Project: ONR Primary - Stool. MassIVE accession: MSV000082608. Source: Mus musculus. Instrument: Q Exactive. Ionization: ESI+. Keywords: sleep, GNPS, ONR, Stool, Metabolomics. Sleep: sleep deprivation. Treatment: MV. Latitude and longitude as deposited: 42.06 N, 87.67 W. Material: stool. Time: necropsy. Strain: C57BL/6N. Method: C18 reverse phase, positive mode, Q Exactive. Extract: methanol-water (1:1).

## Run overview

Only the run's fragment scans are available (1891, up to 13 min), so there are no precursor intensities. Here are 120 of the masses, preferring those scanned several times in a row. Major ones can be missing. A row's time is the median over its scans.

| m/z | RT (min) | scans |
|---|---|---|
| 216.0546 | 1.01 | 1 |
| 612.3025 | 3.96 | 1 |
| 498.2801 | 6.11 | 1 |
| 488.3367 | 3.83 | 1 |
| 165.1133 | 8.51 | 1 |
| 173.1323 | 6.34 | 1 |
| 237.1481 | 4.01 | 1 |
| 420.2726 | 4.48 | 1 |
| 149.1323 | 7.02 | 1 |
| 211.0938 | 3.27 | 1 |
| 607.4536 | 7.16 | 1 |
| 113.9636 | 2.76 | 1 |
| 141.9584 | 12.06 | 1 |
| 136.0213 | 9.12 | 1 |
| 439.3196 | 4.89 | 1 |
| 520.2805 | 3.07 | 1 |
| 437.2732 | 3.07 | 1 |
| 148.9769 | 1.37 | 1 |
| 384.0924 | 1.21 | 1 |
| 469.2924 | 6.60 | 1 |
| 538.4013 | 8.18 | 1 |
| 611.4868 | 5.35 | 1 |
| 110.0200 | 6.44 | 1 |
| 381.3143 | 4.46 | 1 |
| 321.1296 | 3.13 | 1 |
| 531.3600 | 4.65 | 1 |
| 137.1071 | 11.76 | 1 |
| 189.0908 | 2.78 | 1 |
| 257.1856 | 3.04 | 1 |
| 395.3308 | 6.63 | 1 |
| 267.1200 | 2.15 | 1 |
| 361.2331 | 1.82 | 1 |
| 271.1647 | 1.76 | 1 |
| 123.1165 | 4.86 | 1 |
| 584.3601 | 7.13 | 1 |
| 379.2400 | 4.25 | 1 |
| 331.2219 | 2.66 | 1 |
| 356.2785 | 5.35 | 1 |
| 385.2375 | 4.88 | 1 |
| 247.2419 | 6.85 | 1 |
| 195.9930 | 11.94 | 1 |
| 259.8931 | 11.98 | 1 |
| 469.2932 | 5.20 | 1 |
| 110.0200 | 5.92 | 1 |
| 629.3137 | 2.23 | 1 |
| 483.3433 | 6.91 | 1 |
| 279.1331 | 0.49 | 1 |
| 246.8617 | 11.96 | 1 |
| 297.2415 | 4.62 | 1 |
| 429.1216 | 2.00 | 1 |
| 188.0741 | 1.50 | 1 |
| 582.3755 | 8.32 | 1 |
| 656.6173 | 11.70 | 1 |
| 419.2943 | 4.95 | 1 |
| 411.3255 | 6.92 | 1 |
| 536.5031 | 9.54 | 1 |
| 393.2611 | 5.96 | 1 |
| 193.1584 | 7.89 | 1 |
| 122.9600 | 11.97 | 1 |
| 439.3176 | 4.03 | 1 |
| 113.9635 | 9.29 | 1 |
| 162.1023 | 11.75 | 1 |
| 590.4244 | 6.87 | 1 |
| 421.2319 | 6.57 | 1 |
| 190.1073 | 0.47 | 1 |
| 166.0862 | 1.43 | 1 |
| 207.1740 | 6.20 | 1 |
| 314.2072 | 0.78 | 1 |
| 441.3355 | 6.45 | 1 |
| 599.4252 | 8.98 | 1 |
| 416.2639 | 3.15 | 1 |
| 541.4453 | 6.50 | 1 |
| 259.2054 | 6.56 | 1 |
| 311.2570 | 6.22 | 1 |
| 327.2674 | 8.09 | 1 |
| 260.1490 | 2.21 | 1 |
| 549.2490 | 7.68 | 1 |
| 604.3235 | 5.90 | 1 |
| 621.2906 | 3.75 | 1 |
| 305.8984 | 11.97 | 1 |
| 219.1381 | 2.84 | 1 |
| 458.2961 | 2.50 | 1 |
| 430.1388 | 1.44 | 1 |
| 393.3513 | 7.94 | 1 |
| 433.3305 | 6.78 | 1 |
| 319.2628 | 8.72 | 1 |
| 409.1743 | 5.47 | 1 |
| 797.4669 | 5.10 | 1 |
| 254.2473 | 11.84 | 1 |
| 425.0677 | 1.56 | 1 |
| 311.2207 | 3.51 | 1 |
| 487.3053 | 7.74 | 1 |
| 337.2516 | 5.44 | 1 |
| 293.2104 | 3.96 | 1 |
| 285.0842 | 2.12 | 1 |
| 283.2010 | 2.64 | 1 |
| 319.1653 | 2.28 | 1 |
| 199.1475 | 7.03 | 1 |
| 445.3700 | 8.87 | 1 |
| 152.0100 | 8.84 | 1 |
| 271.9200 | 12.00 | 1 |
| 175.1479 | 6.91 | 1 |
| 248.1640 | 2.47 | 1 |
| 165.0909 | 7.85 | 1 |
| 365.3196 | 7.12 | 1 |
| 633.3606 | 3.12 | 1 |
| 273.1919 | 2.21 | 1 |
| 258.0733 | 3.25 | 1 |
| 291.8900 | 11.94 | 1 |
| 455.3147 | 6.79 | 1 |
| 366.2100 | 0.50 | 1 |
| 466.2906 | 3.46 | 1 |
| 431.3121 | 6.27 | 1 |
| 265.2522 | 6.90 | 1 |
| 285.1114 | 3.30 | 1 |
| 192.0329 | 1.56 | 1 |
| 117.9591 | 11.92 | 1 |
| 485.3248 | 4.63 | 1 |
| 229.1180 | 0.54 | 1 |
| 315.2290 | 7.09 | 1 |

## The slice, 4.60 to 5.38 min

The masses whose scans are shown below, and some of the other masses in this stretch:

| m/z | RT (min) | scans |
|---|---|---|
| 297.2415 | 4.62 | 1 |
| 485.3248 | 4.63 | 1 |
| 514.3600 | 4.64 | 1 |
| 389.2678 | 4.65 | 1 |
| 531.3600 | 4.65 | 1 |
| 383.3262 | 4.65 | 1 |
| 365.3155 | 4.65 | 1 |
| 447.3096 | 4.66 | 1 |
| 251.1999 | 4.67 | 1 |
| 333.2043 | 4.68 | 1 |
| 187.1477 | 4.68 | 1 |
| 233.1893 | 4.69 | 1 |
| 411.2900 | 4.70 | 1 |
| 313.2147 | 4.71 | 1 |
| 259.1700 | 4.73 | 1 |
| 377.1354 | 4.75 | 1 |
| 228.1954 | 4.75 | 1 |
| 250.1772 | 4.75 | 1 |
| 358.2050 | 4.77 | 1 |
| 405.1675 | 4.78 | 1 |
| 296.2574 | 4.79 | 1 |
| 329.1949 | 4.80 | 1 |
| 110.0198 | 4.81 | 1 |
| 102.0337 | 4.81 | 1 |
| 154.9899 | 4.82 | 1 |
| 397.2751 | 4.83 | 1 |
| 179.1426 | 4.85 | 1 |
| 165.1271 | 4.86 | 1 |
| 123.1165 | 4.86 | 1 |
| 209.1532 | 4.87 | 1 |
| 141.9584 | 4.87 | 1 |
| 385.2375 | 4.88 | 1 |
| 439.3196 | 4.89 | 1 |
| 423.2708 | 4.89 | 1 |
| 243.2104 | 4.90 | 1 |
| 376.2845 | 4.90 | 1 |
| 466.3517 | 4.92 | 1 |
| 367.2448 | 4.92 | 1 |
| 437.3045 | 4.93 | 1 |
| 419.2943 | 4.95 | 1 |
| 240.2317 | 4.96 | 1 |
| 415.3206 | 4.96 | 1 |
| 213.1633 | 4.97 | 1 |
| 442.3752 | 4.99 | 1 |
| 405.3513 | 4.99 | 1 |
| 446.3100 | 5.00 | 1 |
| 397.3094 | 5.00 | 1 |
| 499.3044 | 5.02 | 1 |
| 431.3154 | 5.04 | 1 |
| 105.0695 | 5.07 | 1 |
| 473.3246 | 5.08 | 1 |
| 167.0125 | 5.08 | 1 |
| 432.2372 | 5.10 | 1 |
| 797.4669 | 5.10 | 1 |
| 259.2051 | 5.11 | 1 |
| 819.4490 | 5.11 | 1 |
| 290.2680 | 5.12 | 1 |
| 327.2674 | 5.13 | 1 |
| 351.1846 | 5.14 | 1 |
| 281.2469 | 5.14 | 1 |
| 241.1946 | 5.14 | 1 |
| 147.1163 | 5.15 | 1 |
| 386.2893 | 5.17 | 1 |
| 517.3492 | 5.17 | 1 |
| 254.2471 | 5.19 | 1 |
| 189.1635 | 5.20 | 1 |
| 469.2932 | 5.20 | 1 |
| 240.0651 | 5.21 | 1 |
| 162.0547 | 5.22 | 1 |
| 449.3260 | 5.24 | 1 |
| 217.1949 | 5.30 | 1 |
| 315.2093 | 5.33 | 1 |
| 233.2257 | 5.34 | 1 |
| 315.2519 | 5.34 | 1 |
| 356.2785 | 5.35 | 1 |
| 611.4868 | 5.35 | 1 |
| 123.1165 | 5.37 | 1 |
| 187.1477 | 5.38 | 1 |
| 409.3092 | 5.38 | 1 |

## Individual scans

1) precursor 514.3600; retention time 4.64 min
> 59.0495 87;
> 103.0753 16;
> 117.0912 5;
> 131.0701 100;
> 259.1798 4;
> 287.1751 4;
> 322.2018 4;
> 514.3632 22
Likely formula C24H48O10 ([M+NH4]+, ion C24H52NO10+).
Annotated peaks:
  514.3632: C24H52NO10+ precursor
  131.0701: C6H11O3+
  117.0912: C6H13O2+
  103.0753: C5H11O2+
  59.0495: C3H7O+
Chance of each structure for C24H48O10 [M+NH4]+:
  CC(O)COC(C)COC(C)COC(C)COC(C)COC(C)COC(C)COC(C)C(=O)O (in silico): 0.16
  CC(O)COC(C)COC(C)COC(C)C(=O)OC(C)COC(C)COC(C)COC(C)CO: 0.08
  CC(O)COC(C)COC(C)COC(C)COC(C)COC(C)COC(C)COCCC(=O)O: 0.04
  not listed: 0.72

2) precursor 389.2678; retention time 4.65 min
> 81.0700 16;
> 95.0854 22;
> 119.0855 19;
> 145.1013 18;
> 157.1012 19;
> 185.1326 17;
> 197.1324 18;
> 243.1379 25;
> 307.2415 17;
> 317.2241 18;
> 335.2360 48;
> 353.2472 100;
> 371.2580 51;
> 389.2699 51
Ion formula C24H37O4+; adduct and structure open. Class: Steroids and steroid derivatives.
Annotated peaks:
  389.2699: C24H37O4+ precursor
  371.2580: C24H35O3+ (H2O lost)
  353.2472: C24H33O2+ (2 H2O lost)
  335.2360: C24H31O+ (3 H2O lost)
  307.2415: C23H31+
  243.1379: C16H19O2+
  197.1324: C15H17+
  185.1326: C14H17+
  157.1012: C12H13+
  145.1013: C11H13+
  119.0855: C9H11+
  95.0854: C7H11+
  81.0700: C6H9+

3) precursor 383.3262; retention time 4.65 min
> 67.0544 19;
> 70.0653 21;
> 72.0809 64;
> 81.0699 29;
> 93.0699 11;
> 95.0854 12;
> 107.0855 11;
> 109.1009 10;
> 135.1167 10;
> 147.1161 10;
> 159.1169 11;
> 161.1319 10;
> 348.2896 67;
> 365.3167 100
Likely formula C22H42N2O3 ([M+H]+, ion C22H43N2O3+).
Annotated peaks:
  365.3167: C22H41N2O2+ (H2O lost)
  348.2896: C22H38NO2+ (H2O + NH3 lost)
  161.1319: C12H17+
  159.1169: C12H15+
  147.1161: C11H15+
  135.1167: C10H15+
  109.1009: C8H13+
  107.0855: C8H11+
  95.0854: C7H11+
  93.0699: C7H9+
  81.0699: C6H9+
  72.0809: C4H10N+
  70.0653: C4H8N+
  67.0544: C5H7+

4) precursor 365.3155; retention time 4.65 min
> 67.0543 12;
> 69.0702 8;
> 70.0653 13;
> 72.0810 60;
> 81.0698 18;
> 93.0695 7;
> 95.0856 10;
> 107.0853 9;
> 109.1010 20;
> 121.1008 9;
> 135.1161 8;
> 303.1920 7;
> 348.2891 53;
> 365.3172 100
Appears at about the same time as scan 3, and together they fit one molecule, C22H42N2O3, as [M+H]+ there and [M+H-H2O]+ here. The ion is then C22H41N2O2+.
Annotated peaks:
  365.3172: C22H41N2O2+ precursor
  348.2891: C22H38NO2+ (NH3 lost)
  135.1161: C10H15+
  121.1008: C9H13+
  109.1010: C8H13+
  107.0853: C8H11+
  95.0856: C7H11+
  93.0695: C7H9+
  81.0698: C6H9+
  72.0810: C4H10N+
  70.0653: C4H8N+
  69.0702: C5H9+
  67.0543: C5H7+

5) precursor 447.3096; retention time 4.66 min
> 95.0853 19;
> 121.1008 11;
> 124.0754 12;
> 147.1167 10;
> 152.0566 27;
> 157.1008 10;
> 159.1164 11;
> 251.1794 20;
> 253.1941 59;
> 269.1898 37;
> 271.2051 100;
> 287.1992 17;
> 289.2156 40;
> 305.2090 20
Ion formula C27H43O5+; adduct and structure open.
Annotated peaks:
  289.2156: C19H29O2+
  287.1992: C19H27O2+
  271.2051: C19H27O+
  269.1898: C19H25O+
  253.1941: C19H25+
  159.1164: C12H15+
  157.1008: C12H13+
  147.1167: C11H15+
  121.1008: C9H13+
  95.0853: C7H11+

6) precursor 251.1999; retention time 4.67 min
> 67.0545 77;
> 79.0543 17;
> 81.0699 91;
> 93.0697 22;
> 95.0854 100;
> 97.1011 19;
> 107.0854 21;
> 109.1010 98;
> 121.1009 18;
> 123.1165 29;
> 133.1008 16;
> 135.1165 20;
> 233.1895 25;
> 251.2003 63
Ion formula C16H27O2+; adduct and structure open.
Annotated peaks:
  251.2003: C16H27O2+ precursor
  233.1895: C16H25O+ (H2O lost)
  135.1165: C10H15+
  133.1008: C10H13+
  123.1165: C9H15+
  121.1009: C9H13+
  109.1010: C8H13+
  107.0854: C8H11+
  97.1011: C7H13+
  95.0854: C7H11+
  93.0697: C7H9+
  81.0699: C6H9+
  79.0543: C6H7+
  67.0545: C5H7+

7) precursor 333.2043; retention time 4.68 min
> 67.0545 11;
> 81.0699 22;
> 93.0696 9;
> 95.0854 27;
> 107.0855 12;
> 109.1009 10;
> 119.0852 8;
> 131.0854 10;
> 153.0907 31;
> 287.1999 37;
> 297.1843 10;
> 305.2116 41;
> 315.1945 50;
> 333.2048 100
Tentative composition C20H29O4+.
Annotated peaks:
  333.2048: C20H29O4+ precursor
  315.1945: C20H27O3+ (H2O lost)
  305.2116: C19H29O3+ (CO lost)
  297.1843: C20H25O2+ (2 H2O lost)
  287.1999: C19H27O2+ (CH2O2 lost)
  153.0907: C9H13O2+
  131.0854: C10H11+
  119.0852: C9H11+
  109.1009: C8H13+
  107.0855: C8H11+
  95.0854: C7H11+
  93.0696: C7H9+
  81.0699: C6H9+
  67.0545: C5H7+

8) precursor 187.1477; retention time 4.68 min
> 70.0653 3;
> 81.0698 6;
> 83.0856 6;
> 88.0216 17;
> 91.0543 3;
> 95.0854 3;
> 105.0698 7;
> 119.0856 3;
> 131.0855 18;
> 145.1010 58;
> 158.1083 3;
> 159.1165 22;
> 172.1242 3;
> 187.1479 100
Ion formula C14H19+; adduct and structure open.
Annotated peaks:
  187.1479: C14H19+ precursor
  159.1165: C12H15+ (C2H4 lost)
  145.1010: C11H13+ (C3H6 lost)
  131.0855: C10H11+ (C4H8 lost)
  119.0856: C9H11+ (C5H8 lost)
  105.0698: C8H9+ (C6H10 lost)
  95.0854: C7H11+ (C7H8 lost)
  91.0543: C7H7+ (C7H12 lost)
  83.0856: C6H11+
  81.0698: C6H9+

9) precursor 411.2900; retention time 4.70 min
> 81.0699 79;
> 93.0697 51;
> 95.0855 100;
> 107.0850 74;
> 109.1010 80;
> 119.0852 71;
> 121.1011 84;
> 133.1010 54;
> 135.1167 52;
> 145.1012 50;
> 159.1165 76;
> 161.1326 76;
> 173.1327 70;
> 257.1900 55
Ion formula C27H39O3+; adduct and structure open.
Annotated peaks:
  257.1900: C18H25O+
  173.1327: C13H17+
  161.1326: C12H17+
  159.1165: C12H15+
  145.1012: C11H13+
  135.1167: C10H15+
  133.1010: C10H13+
  121.1011: C9H13+
  119.0852: C9H11+
  109.1010: C8H13+
  107.0850: C8H11+
  95.0855: C7H11+
  93.0697: C7H9+
  81.0699: C6H9+

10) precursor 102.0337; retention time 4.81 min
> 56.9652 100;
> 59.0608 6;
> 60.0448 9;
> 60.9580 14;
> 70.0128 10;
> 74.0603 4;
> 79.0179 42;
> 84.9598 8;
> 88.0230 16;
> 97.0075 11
Not annotated.

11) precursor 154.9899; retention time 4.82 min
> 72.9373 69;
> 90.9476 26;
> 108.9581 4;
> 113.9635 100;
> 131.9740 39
Reads as inorganic or metal-containing ion.

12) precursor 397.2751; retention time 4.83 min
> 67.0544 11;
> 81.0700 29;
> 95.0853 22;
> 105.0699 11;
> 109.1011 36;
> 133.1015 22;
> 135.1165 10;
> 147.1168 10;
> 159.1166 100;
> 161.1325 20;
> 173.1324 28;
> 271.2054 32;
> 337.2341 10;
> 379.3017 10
Small ions: 173.1324 C13H17+, 161.1325 C12H17+, 159.1166 C12H15+, 147.1168 C11H15+, 135.1165 C10H15+, 133.1015 C10H13+, 109.1011 C8H13+, 105.0699 C8H9+, 95.0853 C7H11+, 81.0700 C6H9+, 67.0544 C5H7+.

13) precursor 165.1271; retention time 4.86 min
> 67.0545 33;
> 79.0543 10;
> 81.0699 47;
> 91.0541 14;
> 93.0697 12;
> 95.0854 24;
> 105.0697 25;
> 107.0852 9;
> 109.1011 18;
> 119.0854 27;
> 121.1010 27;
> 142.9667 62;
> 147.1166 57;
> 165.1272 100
Ion formula C11H17O+; adduct and structure open.
Annotated peaks:
  165.1272: C11H17O+ precursor
  147.1166: C11H15+ (H2O lost)
  121.1010: C9H13+ (C2H4O lost)
  119.0854: C9H11+ (C2H6O lost)
  109.1011: C8H13+ (C3H4O lost)
  107.0852: C8H11+ (C3H6O lost)
  105.0697: C8H9+ (C3H8O lost)
  95.0854: C7H11+ (C4H6O lost)
  93.0697: C7H9+ (C4H8O lost)
  91.0541: C7H7+ (C4H10O lost)
  81.0699: C6H9+ (C5H8O lost)
  79.0543: C6H7+ (C5H10O lost)
  67.0545: C5H7+ (C6H10O lost)

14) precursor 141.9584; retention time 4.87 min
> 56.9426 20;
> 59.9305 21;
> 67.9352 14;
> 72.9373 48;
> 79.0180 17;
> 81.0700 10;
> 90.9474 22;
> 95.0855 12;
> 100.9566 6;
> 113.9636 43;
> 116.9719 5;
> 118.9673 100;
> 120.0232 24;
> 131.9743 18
Reads as inorganic or metal-containing ion.

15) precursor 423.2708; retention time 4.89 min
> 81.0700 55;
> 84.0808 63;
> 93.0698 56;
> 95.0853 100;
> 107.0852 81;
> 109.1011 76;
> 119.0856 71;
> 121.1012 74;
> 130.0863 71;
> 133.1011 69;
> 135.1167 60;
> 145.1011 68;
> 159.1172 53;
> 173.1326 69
Small ions: 173.1326 C13H17+, 159.1172 C12H15+, 145.1011 C11H13+, 135.1167 C10H15+, 133.1011 C10H13+, 130.0863 C6H12NO2+, 121.1012 C9H13+, 119.0856 C9H11+, 109.1011 C8H13+, 107.0852 C8H11+, 95.0853 C7H11+, 93.0698 C7H9+, 84.0808 C5H10N+, 81.0700 C6H9+. Often a marker: 84.0808 (lysine or pipecolate immonium); isomers are possible.

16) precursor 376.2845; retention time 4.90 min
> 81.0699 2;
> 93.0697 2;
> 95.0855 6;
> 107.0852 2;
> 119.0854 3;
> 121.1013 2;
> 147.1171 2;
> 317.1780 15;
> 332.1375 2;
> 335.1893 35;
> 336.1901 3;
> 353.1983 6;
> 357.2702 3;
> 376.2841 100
Ion formula C23H38NO3+; adduct and structure open. A better scan would help confirm this.

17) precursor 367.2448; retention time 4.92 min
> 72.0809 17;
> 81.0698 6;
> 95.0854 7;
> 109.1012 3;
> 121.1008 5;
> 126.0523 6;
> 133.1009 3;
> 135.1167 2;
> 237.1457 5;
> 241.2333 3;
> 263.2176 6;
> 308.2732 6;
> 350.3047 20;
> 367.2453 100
Ion formula C19H36NaO5+; adduct and structure open.

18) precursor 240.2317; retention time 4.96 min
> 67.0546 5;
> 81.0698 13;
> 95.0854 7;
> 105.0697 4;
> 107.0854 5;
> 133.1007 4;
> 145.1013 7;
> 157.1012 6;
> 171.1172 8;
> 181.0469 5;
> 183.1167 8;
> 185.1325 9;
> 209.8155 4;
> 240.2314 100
Tentative composition C15H30NO+.

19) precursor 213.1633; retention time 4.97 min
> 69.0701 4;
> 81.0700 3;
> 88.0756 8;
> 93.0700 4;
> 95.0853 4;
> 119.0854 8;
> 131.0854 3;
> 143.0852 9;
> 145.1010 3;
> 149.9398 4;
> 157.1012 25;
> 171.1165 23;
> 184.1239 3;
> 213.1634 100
Mass differences fit C3H6 to 171.1165, C4H8 to 157.1012, C5H8 to 145.1010. Small ions: 171.1165 C13H15+, 157.1012 C12H13+, 145.1010 C11H13+, 143.0852 C11H11+, 131.0854 C10H11+, 119.0854 C9H11+, 95.0853 C7H11+, 93.0700 C7H9+, 81.0700 C6H9+, 69.0701 C5H9+.

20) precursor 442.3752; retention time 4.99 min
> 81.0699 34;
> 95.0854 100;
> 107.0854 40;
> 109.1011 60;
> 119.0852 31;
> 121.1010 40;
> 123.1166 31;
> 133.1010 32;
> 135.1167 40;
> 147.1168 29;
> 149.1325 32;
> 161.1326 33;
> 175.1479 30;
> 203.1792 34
Ion formula C30H49O2+; adduct and structure open. What was isolated is the M+1 isotope of that ion.

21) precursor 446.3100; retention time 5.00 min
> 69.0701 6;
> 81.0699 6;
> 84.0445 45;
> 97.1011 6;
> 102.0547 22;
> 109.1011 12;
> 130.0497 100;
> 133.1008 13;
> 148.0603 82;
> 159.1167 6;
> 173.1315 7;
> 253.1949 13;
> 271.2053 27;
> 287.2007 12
Likely formula C23H43NO7 ([M+H]+, ion C23H44NO7+). Class: Carboxylic acids and derivatives.
Annotated peaks:
  173.1315: C13H17+
  159.1167: C12H15+
  148.0603: C5H10NO4+
  133.1008: C10H13+
  130.0497: C5H8NO3+
  109.1011: C8H13+
  102.0547: C4H8NO2+
  97.1011: C7H13+
  84.0445: C4H6NO+
  81.0699: C6H9+
  69.0701: C5H9+
Chance of each structure for C23H43NO7 [M+H]+:
  CCCCCCCCC(O)C(O)CCCCCCCC(=O)NC(CCC(=O)O)C(=O)O (in silico): 0.06
  O=C(O)CCC(NC(=O)CC(O)CCCCCCCCCCCCCCCO)C(=O)O (in silico): 0.05
  CCCCCC(OC(=O)CCC(N)C(=O)O)C(O)CCCCCCCCCCC(=O)O: 0.05
  not listed: 0.84

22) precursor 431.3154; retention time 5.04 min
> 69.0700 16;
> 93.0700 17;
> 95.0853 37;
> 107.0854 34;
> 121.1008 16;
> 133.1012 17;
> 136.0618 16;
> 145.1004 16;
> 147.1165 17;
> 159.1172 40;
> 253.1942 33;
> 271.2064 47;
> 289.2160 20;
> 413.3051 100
Likely CC(CCCC(CO)C(=O)O)C1CCC2C3C(O)CC4CC(O)CCC4(C)C3CC(O)C12C or a close isomer (C27H46O6, [M+H-2H2O]+). Class: Steroids and steroid derivatives.
Annotated peaks:
  413.3051: C27H41O3+ (H2O lost)
  289.2160: C19H29O2+
  271.2064: C19H27O+
  253.1942: C19H25+
  159.1172: C12H15+
  147.1165: C11H15+
  145.1004: C11H13+
  133.1012: C10H13+
  121.1008: C9H13+
  107.0854: C8H11+
  95.0853: C7H11+
  93.0700: C7H9+
  69.0700: C5H9+
Chance of each structure for C27H46O6 [M+H-2H2O]+:
  CC(CCCC(CO)C(=O)O)C1CCC2C3C(O)CC4CC(O)CCC4(C)C3CC(O)C12C: 0.29
  CC(CCC(O)C(C)C(=O)O)C1CCC2C3C(O)CC4CC(O)CCC4(C)C3CC(O)C12C: 0.07
  CC(CC(O)CC(C)C1CCC2C3C(O)CC4CC(O)CCC4(C)C3CC(O)C12C)C(=O)O: 0.04
  not listed: 0.60

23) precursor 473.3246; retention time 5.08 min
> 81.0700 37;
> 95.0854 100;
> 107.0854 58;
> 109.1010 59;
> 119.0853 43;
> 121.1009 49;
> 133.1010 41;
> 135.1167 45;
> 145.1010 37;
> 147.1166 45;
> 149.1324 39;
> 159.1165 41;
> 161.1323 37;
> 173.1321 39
Likely formula C29H44O5 ([M+H]+, ion C29H45O5+).
Annotated peaks:
  173.1321: C13H17+
  161.1323: C12H17+
  159.1165: C12H15+
  149.1324: C11H17+
  147.1166: C11H15+
  145.1010: C11H13+
  135.1167: C10H15+
  133.1010: C10H13+
  121.1009: C9H13+
  119.0853: C9H11+
  109.1010: C8H13+
  107.0854: C8H11+
  95.0854: C7H11+
  81.0700: C6H9+

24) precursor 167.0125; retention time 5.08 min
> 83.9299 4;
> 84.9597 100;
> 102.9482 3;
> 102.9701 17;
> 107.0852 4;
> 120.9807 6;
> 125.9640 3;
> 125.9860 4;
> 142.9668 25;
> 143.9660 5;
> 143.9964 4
Reads as inorganic or metal-containing ion.

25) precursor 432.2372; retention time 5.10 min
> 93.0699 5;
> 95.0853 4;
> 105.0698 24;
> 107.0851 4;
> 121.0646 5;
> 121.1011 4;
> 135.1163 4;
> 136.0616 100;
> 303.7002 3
Tentative composition C24H34NO6+. A better scan would help confirm this.

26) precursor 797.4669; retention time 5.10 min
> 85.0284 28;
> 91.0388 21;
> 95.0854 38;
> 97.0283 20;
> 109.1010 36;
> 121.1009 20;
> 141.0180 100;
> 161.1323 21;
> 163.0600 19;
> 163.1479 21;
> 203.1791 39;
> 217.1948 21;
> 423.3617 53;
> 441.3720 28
[M+H]+ of C42H68O14; a weak lead is Soyasaponin III, CC1(C)CC(O)C2(C)CCC3(C)C(=CCC4C5(C)CCC(OC6OC(C(=O)O)C(O)C(O)C6OC6OC(CO)C(O)C(O)C6O)C(C)(CO)C5CCC43C)C2C1 or something close to it.
Annotated peaks:
  441.3720: C30H49O2+
  423.3617: C30H47O+
  217.1948: C16H25+
  203.1791: C15H23+
  163.1479: C12H19+
  163.0600: C6H11O5+
  161.1323: C12H17+
  141.0180: C6H5O4+
  121.1009: C9H13+
  109.1010: C8H13+
  97.0283: C5H5O2+
  95.0854: C7H11+
  91.0388: C3H7O3+
  85.0284: C4H5O2+
Chance of each structure for C42H68O14 [M+H]+:
  Soyasaponin III, CC1(C)CC(O)C2(C)CCC3(C)C(=CCC4C5(C)CCC(OC6OC(C(=O)O)C(O)C(O)C6OC6OC(CO)C(O)C(O)C6O)C(C)(CO)C5CCC43C)C2C1: 0.29
  not listed: 0.71

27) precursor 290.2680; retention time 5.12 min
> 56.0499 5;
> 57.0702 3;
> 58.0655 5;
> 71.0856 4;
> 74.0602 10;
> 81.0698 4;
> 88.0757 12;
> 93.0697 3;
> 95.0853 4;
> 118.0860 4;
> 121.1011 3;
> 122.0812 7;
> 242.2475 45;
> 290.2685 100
Likely formula C16H35NO3 ([M+H]+, ion C16H36NO3+). Class: Organonitrogen compounds.
Annotated peaks:
  290.2685: C16H36NO3+ precursor
  242.2475: C15H32NO+ (CH4O2 lost)
  122.0812: C4H12NO3+
  121.1011: C9H13+
  118.0860: C5H12NO2+
  95.0853: C7H11+
  93.0697: C7H9+
  88.0757: C4H10NO+
  81.0698: C6H9+
  74.0602: C3H8NO+
  71.0856: C5H11+
  58.0655: C3H8N+
  57.0702: C4H9+
  56.0499: C3H6N+
Chance of each structure for C16H35NO3 [M+H]+:
  N,N-bis(2-hydroxyethyl)dodecan-1-amine oxide, CCCCCCCCCCCC[N+]([O-])(CCO)CCO: 0.49
  not listed: 0.51

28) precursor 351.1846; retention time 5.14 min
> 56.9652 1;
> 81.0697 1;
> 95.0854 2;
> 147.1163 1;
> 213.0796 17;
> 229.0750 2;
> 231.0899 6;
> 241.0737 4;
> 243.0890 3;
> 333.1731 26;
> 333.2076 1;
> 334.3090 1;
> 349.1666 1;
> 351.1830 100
Tentative formulas, best first: C17H27N4O2S+ 0.16. Small ions: 95.0854 C7H11+.

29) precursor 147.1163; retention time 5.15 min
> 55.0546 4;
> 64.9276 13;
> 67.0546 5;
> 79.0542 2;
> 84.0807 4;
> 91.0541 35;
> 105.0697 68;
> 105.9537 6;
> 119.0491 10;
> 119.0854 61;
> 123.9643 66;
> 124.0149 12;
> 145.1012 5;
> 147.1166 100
Tentative composition C11H15+.
Annotated peaks:
  147.1166: C11H15+ precursor
  119.0854: C9H11+ (C2H4 lost)
  105.0697: C8H9+ (C3H6 lost)
  91.0541: C7H7+ (C4H8 lost)
  67.0546: C5H7+ (C6H8 lost)
  55.0546: C4H7+ (C7H8 lost)

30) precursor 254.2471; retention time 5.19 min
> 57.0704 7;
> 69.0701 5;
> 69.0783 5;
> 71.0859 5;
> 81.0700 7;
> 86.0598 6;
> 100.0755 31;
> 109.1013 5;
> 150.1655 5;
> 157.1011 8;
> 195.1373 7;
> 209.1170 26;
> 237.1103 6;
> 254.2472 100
Tentative composition C16H32NO+.
Annotated peaks:
  254.2472: C16H32NO+ precursor
  109.1013: C8H13+
  100.0755: C5H10NO+
  86.0598: C4H8NO+
  81.0700: C6H9+
  71.0859: C5H11+
  69.0701: C5H9+
  57.0704: C4H9+

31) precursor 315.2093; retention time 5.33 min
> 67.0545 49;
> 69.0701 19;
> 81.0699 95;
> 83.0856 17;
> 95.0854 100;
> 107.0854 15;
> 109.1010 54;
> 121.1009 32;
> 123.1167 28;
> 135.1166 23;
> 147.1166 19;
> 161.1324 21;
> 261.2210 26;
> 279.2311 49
Tentative formulas, best first: C16H31N2O2S+ 0.16; C24H27+ 0.16. Small ions: 161.1324 C12H17+, 147.1166 C11H15+, 135.1166 C10H15+, 123.1167 C9H15+, 121.1009 C9H13+, 109.1010 C8H13+, 107.0854 C8H11+, 95.0854 C7H11+, 83.0856 C6H11+, 81.0699 C6H9+, 69.0701 C5H9+, 67.0545 C5H7+.

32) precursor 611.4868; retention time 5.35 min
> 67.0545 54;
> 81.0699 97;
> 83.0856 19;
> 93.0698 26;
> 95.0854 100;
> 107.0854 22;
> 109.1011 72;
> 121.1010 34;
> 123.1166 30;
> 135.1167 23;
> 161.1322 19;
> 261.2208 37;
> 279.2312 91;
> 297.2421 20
Tentative composition C36H67O7+.
Annotated peaks:
  297.2421: C18H33O3+
  279.2312: C18H31O2+
  261.2208: C18H29O+
  161.1322: C12H17+
  135.1167: C10H15+
  123.1166: C9H15+
  121.1010: C9H13+
  109.1011: C8H13+
  107.0854: C8H11+
  95.0854: C7H11+
  93.0698: C7H9+
  83.0856: C6H11+
  81.0699: C6H9+
  67.0545: C5H7+
Chance of each structure for C36H68O8 [M+H-H2O]+:
  CCCCCC=CCC(O)C(O)CCCCCCCC(=O)OC(CCCCCCCC(=O)O)C(O)CCCCCCCCO (in silico): 0.07
  CCCCCC=CCC(O)C(O)CCCCCCCC(=O)OC(CCCCCCCC(=O)O)C(O)CC(O)CCCCCC (in silico): 0.06
  not listed: 0.87

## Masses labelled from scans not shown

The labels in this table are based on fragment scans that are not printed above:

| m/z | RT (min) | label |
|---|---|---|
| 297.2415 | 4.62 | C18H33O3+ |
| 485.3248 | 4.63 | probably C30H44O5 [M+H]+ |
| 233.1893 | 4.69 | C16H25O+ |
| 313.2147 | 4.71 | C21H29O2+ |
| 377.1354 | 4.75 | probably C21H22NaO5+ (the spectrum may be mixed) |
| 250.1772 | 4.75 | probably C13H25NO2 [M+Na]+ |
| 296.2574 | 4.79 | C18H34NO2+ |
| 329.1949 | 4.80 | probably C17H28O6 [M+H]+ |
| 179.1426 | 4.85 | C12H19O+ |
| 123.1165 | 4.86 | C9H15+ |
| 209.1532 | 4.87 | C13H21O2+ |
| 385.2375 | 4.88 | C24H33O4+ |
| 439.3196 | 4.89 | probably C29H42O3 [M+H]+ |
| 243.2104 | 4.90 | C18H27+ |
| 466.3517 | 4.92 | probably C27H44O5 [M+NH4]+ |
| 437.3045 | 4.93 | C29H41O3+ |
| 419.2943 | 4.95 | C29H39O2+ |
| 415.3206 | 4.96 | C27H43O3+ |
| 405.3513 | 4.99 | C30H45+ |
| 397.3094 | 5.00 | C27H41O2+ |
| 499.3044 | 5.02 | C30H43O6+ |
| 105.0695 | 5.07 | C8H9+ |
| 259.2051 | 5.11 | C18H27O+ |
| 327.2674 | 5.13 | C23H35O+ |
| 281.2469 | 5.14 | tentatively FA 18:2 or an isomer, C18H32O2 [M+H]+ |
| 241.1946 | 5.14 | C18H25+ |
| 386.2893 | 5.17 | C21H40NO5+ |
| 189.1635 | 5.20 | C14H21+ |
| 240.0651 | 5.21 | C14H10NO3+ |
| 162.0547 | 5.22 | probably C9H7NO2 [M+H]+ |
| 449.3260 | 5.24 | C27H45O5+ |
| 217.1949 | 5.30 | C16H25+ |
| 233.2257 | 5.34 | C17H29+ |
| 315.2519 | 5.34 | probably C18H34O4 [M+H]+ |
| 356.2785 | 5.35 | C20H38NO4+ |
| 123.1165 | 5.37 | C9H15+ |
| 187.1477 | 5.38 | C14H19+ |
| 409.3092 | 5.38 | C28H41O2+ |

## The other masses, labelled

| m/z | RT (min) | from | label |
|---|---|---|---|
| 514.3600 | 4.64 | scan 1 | probably C24H48O10 [M+NH4]+ |
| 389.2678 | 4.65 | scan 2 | C24H37O4+ |
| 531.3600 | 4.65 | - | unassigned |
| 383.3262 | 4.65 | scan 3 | probably C22H42N2O3 [M+H]+ |
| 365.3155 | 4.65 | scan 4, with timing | probably [M+H-H2O]+ of the molecule that gives 383.3262 (C22H42N2O3) |
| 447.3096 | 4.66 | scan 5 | C27H43O5+ |
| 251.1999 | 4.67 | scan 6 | C16H27O2+ |
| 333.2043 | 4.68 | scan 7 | tentatively C20H29O4+ |
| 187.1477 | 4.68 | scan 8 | C14H19+ |
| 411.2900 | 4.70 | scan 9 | C27H39O3+ |
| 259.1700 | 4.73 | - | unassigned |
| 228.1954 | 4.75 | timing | probably [M+H]+ of the molecule that gives 250.1772 (C13H25NO2) |
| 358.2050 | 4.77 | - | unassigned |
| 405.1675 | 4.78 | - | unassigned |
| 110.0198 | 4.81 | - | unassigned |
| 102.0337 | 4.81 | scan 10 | unassigned |
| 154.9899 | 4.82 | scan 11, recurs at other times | probably an inorganic or metal-containing ion (perhaps background, or a peak's tail) |
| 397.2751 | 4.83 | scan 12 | unassigned |
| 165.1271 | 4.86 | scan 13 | C11H17O+ |
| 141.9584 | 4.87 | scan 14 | probably an inorganic or metal-containing ion |
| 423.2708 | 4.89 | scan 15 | unassigned |
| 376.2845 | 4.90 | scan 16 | probably C23H38NO3+ |
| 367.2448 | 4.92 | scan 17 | probably C19H36NaO5+ |
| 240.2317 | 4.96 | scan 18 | tentatively C15H30NO+ |
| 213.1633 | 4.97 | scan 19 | unassigned |
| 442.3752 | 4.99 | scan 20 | perhaps an isotope peak of C30H49O2+ |
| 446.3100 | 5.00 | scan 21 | probably C23H43NO7 [M+H]+ |
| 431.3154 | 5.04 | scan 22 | likely CC(CCCC(CO)C(=O)O)C1CCC2C3C(O)CC4CC(O)CCC4(C)C3CC(O)C12C or an isomer, C27H46O6 [M+H-2H2O]+ |
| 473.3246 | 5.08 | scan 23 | probably C29H44O5 [M+H]+ |
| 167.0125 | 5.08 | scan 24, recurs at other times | probably an inorganic or metal-containing ion (perhaps background, or a peak's tail) |
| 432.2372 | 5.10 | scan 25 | tentatively C24H34NO6+ |
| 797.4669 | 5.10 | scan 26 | tentatively Soyasaponin III or an isomer, C42H68O14 [M+H]+ |
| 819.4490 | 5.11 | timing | probably [M+Na]+ of the molecule that gives 797.4669 (tentatively Soyasaponin III or an isomer) |
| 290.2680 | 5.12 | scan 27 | probably C16H35NO3 [M+H]+ |
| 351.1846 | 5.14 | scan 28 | unassigned |
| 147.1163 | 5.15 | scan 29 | tentatively C11H15+ |
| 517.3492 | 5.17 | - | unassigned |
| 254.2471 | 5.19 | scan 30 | tentatively C16H32NO+ |
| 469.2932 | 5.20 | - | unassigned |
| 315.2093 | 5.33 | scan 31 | unassigned |
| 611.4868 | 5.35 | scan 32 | tentatively C36H67O7+ |

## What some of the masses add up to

- At 4.65 min, 2 masses probably come from one molecule, C22H42N2O3: 383.3262 [M+H]+ and 365.3155 [M+H-H2O]+.
- At 4.75 min, 2 masses probably come from one molecule, C13H25NO2: 250.1772 [M+Na]+ and 228.1954 [M+H]+.
- At 5.10 min, 2 masses probably come from one molecule, tentatively Soyasaponin III or an isomer (C42H68O14): 797.4669 [M+H]+ and 819.4490 [M+Na]+.